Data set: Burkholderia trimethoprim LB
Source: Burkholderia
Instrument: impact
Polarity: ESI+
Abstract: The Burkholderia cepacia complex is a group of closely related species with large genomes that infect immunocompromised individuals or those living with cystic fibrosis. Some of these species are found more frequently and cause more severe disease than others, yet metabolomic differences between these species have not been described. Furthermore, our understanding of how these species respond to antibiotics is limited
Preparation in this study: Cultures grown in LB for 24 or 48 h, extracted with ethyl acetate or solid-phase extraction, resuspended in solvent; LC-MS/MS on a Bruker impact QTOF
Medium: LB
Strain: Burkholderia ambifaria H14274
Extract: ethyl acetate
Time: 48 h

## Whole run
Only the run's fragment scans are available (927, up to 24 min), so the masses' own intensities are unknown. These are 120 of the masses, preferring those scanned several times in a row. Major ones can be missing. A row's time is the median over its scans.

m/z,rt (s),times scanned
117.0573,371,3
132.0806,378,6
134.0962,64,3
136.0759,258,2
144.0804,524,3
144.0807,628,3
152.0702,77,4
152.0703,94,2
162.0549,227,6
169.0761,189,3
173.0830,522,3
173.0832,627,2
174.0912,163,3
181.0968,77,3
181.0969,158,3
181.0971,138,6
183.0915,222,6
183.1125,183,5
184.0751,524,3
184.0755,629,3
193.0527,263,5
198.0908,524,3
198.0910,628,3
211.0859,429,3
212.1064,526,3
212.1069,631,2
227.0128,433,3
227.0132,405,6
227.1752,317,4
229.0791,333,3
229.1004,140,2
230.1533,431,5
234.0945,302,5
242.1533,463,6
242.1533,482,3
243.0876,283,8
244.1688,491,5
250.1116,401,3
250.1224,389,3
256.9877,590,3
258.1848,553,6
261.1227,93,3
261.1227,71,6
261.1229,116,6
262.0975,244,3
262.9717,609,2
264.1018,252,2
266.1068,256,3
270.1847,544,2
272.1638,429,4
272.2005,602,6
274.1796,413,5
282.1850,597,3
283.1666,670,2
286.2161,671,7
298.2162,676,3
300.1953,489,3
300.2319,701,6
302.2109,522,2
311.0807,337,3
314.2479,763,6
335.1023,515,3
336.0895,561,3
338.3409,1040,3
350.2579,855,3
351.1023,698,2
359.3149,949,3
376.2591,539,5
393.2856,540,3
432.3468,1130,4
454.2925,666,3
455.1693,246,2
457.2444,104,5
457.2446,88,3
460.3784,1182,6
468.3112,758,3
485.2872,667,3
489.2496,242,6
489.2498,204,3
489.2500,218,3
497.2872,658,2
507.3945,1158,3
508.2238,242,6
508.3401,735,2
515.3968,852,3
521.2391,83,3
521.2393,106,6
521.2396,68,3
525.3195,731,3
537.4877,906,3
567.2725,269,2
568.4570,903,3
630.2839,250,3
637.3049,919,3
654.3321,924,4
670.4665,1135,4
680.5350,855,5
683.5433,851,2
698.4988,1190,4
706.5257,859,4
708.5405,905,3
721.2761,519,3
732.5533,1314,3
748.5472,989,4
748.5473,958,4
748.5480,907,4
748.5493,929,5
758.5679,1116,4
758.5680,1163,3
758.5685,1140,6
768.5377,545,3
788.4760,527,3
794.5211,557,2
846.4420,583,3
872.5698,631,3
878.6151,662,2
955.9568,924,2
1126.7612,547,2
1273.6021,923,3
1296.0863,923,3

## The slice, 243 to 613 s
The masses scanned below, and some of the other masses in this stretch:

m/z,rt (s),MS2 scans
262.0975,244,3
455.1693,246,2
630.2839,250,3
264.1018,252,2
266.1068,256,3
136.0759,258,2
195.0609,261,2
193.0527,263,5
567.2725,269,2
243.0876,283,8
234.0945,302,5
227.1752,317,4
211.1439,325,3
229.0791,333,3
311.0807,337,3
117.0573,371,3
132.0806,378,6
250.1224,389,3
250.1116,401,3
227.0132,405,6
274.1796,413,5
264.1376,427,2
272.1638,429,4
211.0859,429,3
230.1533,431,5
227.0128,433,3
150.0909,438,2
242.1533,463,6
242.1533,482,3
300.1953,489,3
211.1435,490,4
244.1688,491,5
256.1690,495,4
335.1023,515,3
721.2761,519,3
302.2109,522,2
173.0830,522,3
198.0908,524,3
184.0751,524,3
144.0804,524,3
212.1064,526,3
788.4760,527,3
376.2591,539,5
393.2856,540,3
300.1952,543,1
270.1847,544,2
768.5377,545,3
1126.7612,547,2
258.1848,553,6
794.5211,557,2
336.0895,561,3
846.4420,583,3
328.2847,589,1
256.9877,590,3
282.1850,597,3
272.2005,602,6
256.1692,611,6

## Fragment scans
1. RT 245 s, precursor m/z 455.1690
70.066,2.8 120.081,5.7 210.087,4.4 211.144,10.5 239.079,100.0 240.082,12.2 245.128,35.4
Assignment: Best ion formula, uncertain: C24H24N4NaO4+.
Assigned peaks: 120.081 = C8H10N+; 210.087 = C9H12N3O3+; 239.079 = C12H12N2NaO2+; 245.128 = C14H17N2O2+

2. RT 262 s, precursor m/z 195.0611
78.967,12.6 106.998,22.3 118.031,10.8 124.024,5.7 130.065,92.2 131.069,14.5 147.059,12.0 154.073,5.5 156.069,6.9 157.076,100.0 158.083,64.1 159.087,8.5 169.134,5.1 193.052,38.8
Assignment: Composition C6H15N2OS2+; not identified further. A better scan would help confirm this. Much of the strong signal is not assigned to this ion.

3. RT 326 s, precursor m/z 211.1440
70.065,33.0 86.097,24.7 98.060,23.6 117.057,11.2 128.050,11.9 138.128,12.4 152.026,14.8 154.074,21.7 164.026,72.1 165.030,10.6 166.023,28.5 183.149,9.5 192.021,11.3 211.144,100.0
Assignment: Composition C11H19N2O2+; not identified further.

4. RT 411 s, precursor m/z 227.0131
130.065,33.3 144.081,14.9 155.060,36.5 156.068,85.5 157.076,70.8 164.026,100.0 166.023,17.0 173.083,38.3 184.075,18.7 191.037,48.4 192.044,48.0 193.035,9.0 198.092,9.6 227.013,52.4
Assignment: Likely formula C10H8Cl2N2 ([M+H]+, ion C10H9Cl2N2+).
Assigned peaks: 130.065 = C9H8N+; 157.076 = C10H9N2+; 164.026 = C9H7ClN+; 191.037 = C10H8ClN2+; 192.044 = C10H9ClN2+•; 227.013 = C10H9Cl2N2+ precursor
Candidates for C10H8Cl2N2 [M+H]+, with the chance of each: aminopyrrolnitrin, Nc1c(Cl)cccc1-c1c[nH]cc1Cl 60%; something else 40%

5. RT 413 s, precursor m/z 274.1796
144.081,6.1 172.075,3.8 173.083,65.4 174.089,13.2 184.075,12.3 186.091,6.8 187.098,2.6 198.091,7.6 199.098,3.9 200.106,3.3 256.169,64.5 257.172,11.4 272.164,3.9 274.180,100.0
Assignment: Likely formula C17H23NO2 ([M+H]+, ion C17H24NO2+). Class: Quinolines and derivatives.
Assigned peaks: 144.081 = C10H10N+; 172.075 = C11H10NO+; 173.083 = C11H11NO+•; 186.091 = C12H12NO+; 200.106 = C13H14NO+; 256.169 = C17H22NO+; 274.180 = C17H24NO2+ precursor
Candidates for C17H23NO2 [M+H]+, with the chance of each: Cc1c(CCCCCCCO)[nH]c2ccccc2c1=O (in silico) 10%; Cc1c(CCCCCC(C)O)[nH]c2ccccc2c1=O (in silico) 3%; something else 87%

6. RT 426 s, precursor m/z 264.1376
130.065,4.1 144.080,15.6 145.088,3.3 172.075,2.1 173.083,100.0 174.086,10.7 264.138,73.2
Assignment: Best ion formula, uncertain: C18H18NO+.
Assigned peaks: 130.065 = C9H8N+; 144.080 = C10H10N+; 173.083 = C11H11NO+•; 264.138 = C18H18NO+ precursor
Candidates for C18H17NO [M+H]+, with the chance of each: 3-methyl-2-(2-phenylethyl)-1H-quinolin-4-one, Cc1c(CCc2ccccc2)[nH]c2ccccc2c1=O 30%; something else 70%

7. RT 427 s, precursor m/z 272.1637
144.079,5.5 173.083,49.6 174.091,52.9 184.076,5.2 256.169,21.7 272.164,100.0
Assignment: Likely formula C17H21NO2 ([M+H]+, ion C17H22NO2+). Class: Quinolines and derivatives.
Assigned peaks: 173.083 = C11H11NO+•; 174.091 = C11H12NO+; 184.076 = C12H10NO+; 272.164 = C17H22NO2+ precursor
Candidates for C17H21NO2 [M+H]+, with the chance of each: CCCCCC(=O)Cc1cc(=O)c2ccccc2n1C (in silico) 10%; Cc1c(CC=CCCCCO)[nH]c2ccccc2c1=O (in silico) 4%; CC(=O)CCCCCc1cc(=O)c2ccccc2n1C (in silico) 3%; something else 83%

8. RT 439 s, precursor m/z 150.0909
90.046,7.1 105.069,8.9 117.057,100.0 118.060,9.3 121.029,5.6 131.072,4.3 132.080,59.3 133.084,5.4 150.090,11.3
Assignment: Likely formula C9H11NO ([M+H]+, ion C9H12NO+).
Assigned peaks: 105.069 = C8H9+; 117.057 = C8H7N+•; 132.080 = C9H10N+; 150.090 = C9H12NO+ precursor
Candidates for C9H11NO [M+H]+, with the chance of each: Cathinone, CC(N)C(=O)c1ccccc1 37%; 2-amino-1-(4-methylphenyl)ethanone, Cc1ccc(C(=O)CN)cc1 5%; 2-(methylamino)-1-phenylethanone, CNCC(=O)c1ccccc1 4%; something else 54%

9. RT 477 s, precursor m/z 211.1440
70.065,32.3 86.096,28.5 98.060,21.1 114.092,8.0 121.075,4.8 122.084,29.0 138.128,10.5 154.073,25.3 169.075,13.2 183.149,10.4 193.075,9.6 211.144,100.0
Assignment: Tentative: Cyclo(proline-leucine) (C11H18N2O2, [M+H]+), CC(C)CC1NC(=O)C2CCCN2C1=O, or a close isomer. Class: Carboxylic acids and derivatives.
Assigned peaks: 70.065 = C4H8N+; 86.096 = C5H12N+; 98.060 = C5H8NO+; 114.092 = C6H12NO+; 138.128 = C9H16N+; 154.073 = C7H10N2O2+•; 183.149 = C10H19N2O+; 211.144 = C11H19N2O2+ precursor

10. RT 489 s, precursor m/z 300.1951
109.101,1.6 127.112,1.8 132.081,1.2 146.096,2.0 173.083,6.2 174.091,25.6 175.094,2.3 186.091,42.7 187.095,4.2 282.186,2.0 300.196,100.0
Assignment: Likely formula C19H25NO2 ([M+H]+, ion C19H26NO2+). Class: Quinolines and derivatives.
Assigned peaks: 127.112 = C8H15O+; 146.096 = C10H12N+; 173.083 = C11H11NO+•; 174.091 = C11H12NO+; 186.091 = C12H12NO+; 282.186 = C19H24NO+; 300.196 = C19H26NO2+ precursor
Candidates for C19H25NO2 [M+H]+, with the chance of each: 1-hydroxy-3-methyl-2-[(E)-non-2-enyl]quinolin-4-one, CCCCCCC=CCc1c(C)c(=O)c2ccccc2n1O 16%; 1-methyl-2-(8-oxononyl)quinolin-4-one, CC(=O)CCCCCCCc1cc(=O)c2ccccc2n1C 3%; CCCCCCC1OC1Cc1[nH]c2ccccc2c(=O)c1C (in silico) 3%; something else 78%

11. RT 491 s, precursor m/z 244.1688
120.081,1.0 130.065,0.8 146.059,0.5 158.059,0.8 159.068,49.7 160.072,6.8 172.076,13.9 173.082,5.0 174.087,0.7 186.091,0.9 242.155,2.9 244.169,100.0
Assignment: HHQ, CCCCCCCc1cc(=O)c2ccccc2[nH]1; C16H21NO, [M+H]+. No standard was run. Class: Quinolines and derivatives.
Assigned peaks: 159.068 = C10H9NO+•; 172.076 = C11H10NO+; 244.169 = C16H22NO+ precursor
Candidates for C16H21NO [M+H]+, with the chance of each: HHQ, CCCCCCCc1cc(=O)c2ccccc2[nH]1 100%; something else 0%

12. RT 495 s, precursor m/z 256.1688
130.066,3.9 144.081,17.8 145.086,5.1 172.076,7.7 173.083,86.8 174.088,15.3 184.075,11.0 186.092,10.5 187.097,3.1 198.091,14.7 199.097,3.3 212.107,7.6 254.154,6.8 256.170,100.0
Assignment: Composition C17H22NO+; not identified further. Class: Quinolines and derivatives.
Assigned peaks: 130.066 = C9H8N+; 144.081 = C10H10N+; 172.076 = C11H10NO+; 173.083 = C11H11NO+•; 184.075 = C12H10NO+; 186.092 = C12H12NO+; 198.091 = C13H12NO+; 212.107 = C14H14NO+; 256.170 = C17H22NO+ precursor

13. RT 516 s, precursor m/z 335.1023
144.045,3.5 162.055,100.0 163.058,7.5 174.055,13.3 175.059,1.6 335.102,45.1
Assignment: Likely formula C19H14N2O4 ([M+H]+, ion C19H15N2O4+).
Assigned peaks: 162.055 = C9H8NO2+; 174.055 = C10H8NO2+; 335.102 = C19H15N2O4+ precursor
Candidates for C19H14N2O4 [M+H]+, with the chance of each: O=c1[nH]c2ccccc2c(O)c1Cc1c(O)c2ccccc2[nH]c1=O 34%; something else 66%

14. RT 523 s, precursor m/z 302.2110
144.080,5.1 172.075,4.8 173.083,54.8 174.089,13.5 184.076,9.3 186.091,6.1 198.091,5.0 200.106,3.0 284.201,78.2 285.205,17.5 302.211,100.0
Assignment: Likely formula C19H27NO2 ([M+H]+, ion C19H28NO2+). Class: Quinolines and derivatives.
Assigned peaks: 144.080 = C10H10N+; 172.075 = C11H10NO+; 173.083 = C11H11NO+•; 186.091 = C12H12NO+; 284.201 = C19H26NO+; 302.211 = C19H28NO2+ precursor
Candidates for C19H27NO2 [M+H]+, with the chance of each: CCCCCCCCCc1c(C)c(O)c2ccccc2[n+]1[O-] 26%; Cc1c(CCCCCCCCCO)[nH]c2ccccc2c1=O (in silico) 4%; something else 70%

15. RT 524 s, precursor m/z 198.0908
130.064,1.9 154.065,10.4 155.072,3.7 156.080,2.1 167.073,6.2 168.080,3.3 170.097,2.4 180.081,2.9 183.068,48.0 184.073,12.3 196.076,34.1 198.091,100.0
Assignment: Composition C13H12NO+; not identified further.
Assigned peaks: 130.064 = C9H8N+; 154.065 = C11H8N+; 167.073 = C12H9N+•; 170.097 = C12H12N+; 180.081 = C13H10N+; 183.068 = C12H9NO+•; 198.091 = C13H12NO+ precursor

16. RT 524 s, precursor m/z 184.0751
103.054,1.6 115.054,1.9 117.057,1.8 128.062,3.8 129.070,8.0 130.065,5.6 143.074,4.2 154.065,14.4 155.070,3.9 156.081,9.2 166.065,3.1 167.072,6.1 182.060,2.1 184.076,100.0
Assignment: Composition C12H10NO+; not identified further.
Assigned peaks: 103.054 = C8H7+; 115.054 = C9H7+; 117.057 = C8H7N+•; 128.062 = C10H8+•; 129.070 = C10H9+; 130.065 = C9H8N+; 143.074 = C10H9N+•; 154.065 = C11H8N+; 156.081 = C11H10N+; 166.065 = C12H8N+; 167.072 = C12H9N+•; 184.076 = C12H10NO+ precursor

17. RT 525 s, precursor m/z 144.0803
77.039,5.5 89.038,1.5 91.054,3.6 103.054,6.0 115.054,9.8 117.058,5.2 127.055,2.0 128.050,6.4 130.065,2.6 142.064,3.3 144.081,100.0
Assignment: Composition C10H10N+; not identified further.
Assigned peaks: 77.039 = C6H5+; 89.038 = C7H5+; 91.054 = C7H7+; 103.054 = C8H7+; 115.054 = C9H7+; 117.058 = C8H7N+•; 127.055 = C10H7+; 128.050 = C9H6N+; 130.065 = C9H8N+; 144.081 = C10H10N+ precursor

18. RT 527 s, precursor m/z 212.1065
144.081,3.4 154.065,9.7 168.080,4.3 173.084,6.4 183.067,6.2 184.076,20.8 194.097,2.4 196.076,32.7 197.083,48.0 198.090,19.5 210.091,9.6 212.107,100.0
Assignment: Ion C14H14NO+; neutral C14H13NO, RDBE 9; structure open.
Assigned peaks: 144.081 = C10H10N+; 154.065 = C11H8N+; 168.080 = C12H10N+; 173.084 = C11H11NO+•; 184.076 = C12H10NO+; 194.097 = C14H12N+; 196.076 = C13H10NO+; 197.083 = C13H11NO+•; 212.107 = C14H14NO+ precursor

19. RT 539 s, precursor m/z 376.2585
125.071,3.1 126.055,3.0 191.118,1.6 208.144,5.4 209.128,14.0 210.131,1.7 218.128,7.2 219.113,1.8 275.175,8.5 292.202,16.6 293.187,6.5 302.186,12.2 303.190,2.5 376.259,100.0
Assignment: Composition C21H34N3O3+; not identified further. Class: Benzene and substituted derivatives.
Assigned peaks: 125.071 = C6H9N2O+; 126.055 = C6H8NO2+; 191.118 = C11H15N2O+; 208.144 = C11H18N3O+; 209.128 = C11H17N2O2+; 218.128 = C12H16N3O+; 219.113 = C12H15N2O2+; 275.175 = C16H23N2O2+; 292.202 = C16H26N3O2+; 293.187 = C19H23N3+•; 302.186 = C17H24N3O2+; 376.259 = C21H34N3O3+ precursor

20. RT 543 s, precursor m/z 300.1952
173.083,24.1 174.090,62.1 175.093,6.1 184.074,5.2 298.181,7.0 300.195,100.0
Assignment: Likely formula C19H25NO2 ([M+H]+, ion C19H26NO2+). Class: Quinolines and derivatives.
Assigned peaks: 173.083 = C11H11NO+•; 174.090 = C11H12NO+; 300.195 = C19H26NO2+ precursor
Candidates for C19H25NO2 [M+H]+, with the chance of each: 1-methyl-2-(2-oxononyl)quinolin-4-one, CCCCCCCC(=O)Cc1cc(=O)c2ccccc2n1C 11%; 1-methyl-2-(8-oxononyl)quinolin-4-one, CC(=O)CCCCCCCc1cc(=O)c2ccccc2n1C 11%; 1-hydroxy-3-methyl-2-[(E)-non-2-enyl]quinolin-4-one, CCCCCCC=CCc1c(C)c(=O)c2ccccc2n1O 10%; CCCCCCC1OC1Cc1[nH]c2ccccc2c(=O)c1C (in silico) 3%; something else 65%

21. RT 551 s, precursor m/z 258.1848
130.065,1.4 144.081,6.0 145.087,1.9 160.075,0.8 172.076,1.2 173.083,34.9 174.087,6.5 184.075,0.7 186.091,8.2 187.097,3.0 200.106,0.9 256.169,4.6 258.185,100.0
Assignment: Composition C17H24NO+; not identified further. Class: Quinolines and derivatives.
Assigned peaks: 130.065 = C9H8N+; 144.081 = C10H10N+; 173.083 = C11H11NO+•; 186.091 = C12H12NO+; 258.185 = C17H24NO+ precursor

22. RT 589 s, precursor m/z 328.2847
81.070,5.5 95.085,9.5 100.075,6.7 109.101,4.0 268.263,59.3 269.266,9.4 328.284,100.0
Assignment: Composition C19H38NO3+; not identified further.
Assigned peaks: 81.070 = C6H9+; 95.085 = C7H11+; 100.075 = C5H10NO+; 109.101 = C8H13+; 268.263 = C17H34NO+; 328.284 = C19H38NO3+ precursor

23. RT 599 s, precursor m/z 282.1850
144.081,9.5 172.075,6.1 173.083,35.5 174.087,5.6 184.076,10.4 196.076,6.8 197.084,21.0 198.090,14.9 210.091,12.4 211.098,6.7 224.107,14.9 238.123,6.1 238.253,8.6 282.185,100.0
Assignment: Likely formula C19H23NO ([M+H]+, ion C19H24NO+). Class: Quinolines and derivatives.
Assigned peaks: 144.081 = C10H10N+; 172.075 = C11H10NO+; 173.083 = C11H11NO+•; 184.076 = C12H10NO+; 196.076 = C13H10NO+; 197.084 = C13H11NO+•; 198.090 = C13H12NO+; 210.091 = C14H12NO+; 224.107 = C15H14NO+; 238.123 = C16H16NO+; 282.185 = C19H24NO+ precursor
Candidates, with the chance of each: CCCCC=CC=CCc1[nH]c2ccccc2c(=O)c1C as [M+H]+ (in silico) 16%; 1-hydroxy-3-methyl-2-[(E)-non-2-enyl]quinolin-4-one, CCCCCCC=CCc1c(C)c(=O)c2ccccc2n1O as [M+H-H2O]+ 4%; something else 80%

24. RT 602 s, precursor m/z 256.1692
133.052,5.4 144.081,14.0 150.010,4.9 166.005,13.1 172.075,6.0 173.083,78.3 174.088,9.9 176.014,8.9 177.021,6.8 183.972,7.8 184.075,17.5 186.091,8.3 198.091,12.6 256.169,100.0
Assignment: Composition C17H22NO+; not identified further. Class: Quinolines and derivatives.
Assigned peaks: 144.081 = C10H10N+; 172.075 = C11H10NO+; 173.083 = C11H11NO+•; 184.075 = C12H10NO+; 186.091 = C12H12NO+; 198.091 = C13H12NO+; 256.169 = C17H22NO+ precursor

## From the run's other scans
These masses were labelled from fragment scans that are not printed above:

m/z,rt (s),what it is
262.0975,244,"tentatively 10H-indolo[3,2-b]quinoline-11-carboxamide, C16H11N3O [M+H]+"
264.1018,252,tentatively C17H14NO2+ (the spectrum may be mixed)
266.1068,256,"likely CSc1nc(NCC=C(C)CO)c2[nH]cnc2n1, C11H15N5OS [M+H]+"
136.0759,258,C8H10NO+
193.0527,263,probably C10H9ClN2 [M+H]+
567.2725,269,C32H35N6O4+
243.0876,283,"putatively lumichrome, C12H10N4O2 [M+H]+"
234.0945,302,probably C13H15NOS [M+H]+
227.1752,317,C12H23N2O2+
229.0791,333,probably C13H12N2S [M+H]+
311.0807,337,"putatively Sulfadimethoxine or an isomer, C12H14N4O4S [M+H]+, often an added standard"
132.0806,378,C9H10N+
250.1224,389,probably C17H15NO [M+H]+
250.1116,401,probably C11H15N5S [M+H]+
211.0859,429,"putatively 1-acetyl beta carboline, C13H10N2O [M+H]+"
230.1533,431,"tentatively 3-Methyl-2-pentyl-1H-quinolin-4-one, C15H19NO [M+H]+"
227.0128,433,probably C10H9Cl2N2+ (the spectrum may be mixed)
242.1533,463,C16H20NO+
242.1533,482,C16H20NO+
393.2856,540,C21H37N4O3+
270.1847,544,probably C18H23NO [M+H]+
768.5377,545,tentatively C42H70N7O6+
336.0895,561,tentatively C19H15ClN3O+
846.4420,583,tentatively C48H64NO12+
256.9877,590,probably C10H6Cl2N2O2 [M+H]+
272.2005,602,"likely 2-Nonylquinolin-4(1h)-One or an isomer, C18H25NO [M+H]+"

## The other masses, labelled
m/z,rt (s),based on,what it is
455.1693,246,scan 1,tentatively C24H24N4NaO4+
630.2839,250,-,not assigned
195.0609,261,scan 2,probably C6H15N2OS2+ (the spectrum may be mixed)
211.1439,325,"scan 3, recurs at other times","probably C11H19N2O2+ (perhaps background, or a peak's tail)"
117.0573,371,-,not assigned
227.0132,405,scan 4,probably C10H8Cl2N2 [M+H]+
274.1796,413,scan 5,probably C17H23NO2 [M+H]+
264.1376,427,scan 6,tentatively C18H18NO+
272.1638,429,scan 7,probably C17H21NO2 [M+H]+
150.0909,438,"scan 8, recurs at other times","probably C9H11NO [M+H]+ (perhaps background, or a peak's tail)"
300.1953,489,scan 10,probably C19H25NO2 [M+H]+
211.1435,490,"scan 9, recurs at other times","tentatively Cyclo(proline-leucine) or an isomer, C11H18N2O2 [M+H]+ (perhaps background, or a peak's tail)"
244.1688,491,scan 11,"HHQ, C16H21NO [M+H]+"
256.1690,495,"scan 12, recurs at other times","C17H22NO+ (perhaps background, or a peak's tail)"
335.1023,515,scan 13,probably C19H14N2O4 [M+H]+
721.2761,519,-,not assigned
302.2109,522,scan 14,probably C19H27NO2 [M+H]+
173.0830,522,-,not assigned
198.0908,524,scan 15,C13H12NO+
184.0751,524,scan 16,C12H10NO+
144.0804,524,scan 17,C10H10N+
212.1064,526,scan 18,C14H14NO+
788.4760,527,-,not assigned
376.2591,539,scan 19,C21H34N3O3+
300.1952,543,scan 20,probably C19H25NO2 [M+H]+
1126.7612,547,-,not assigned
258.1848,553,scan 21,C17H24NO+
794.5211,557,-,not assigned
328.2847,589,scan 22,C19H38NO3+
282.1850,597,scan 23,probably C19H23NO [M+H]+
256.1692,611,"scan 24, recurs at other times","C17H22NO+ (perhaps background, or a peak's tail)"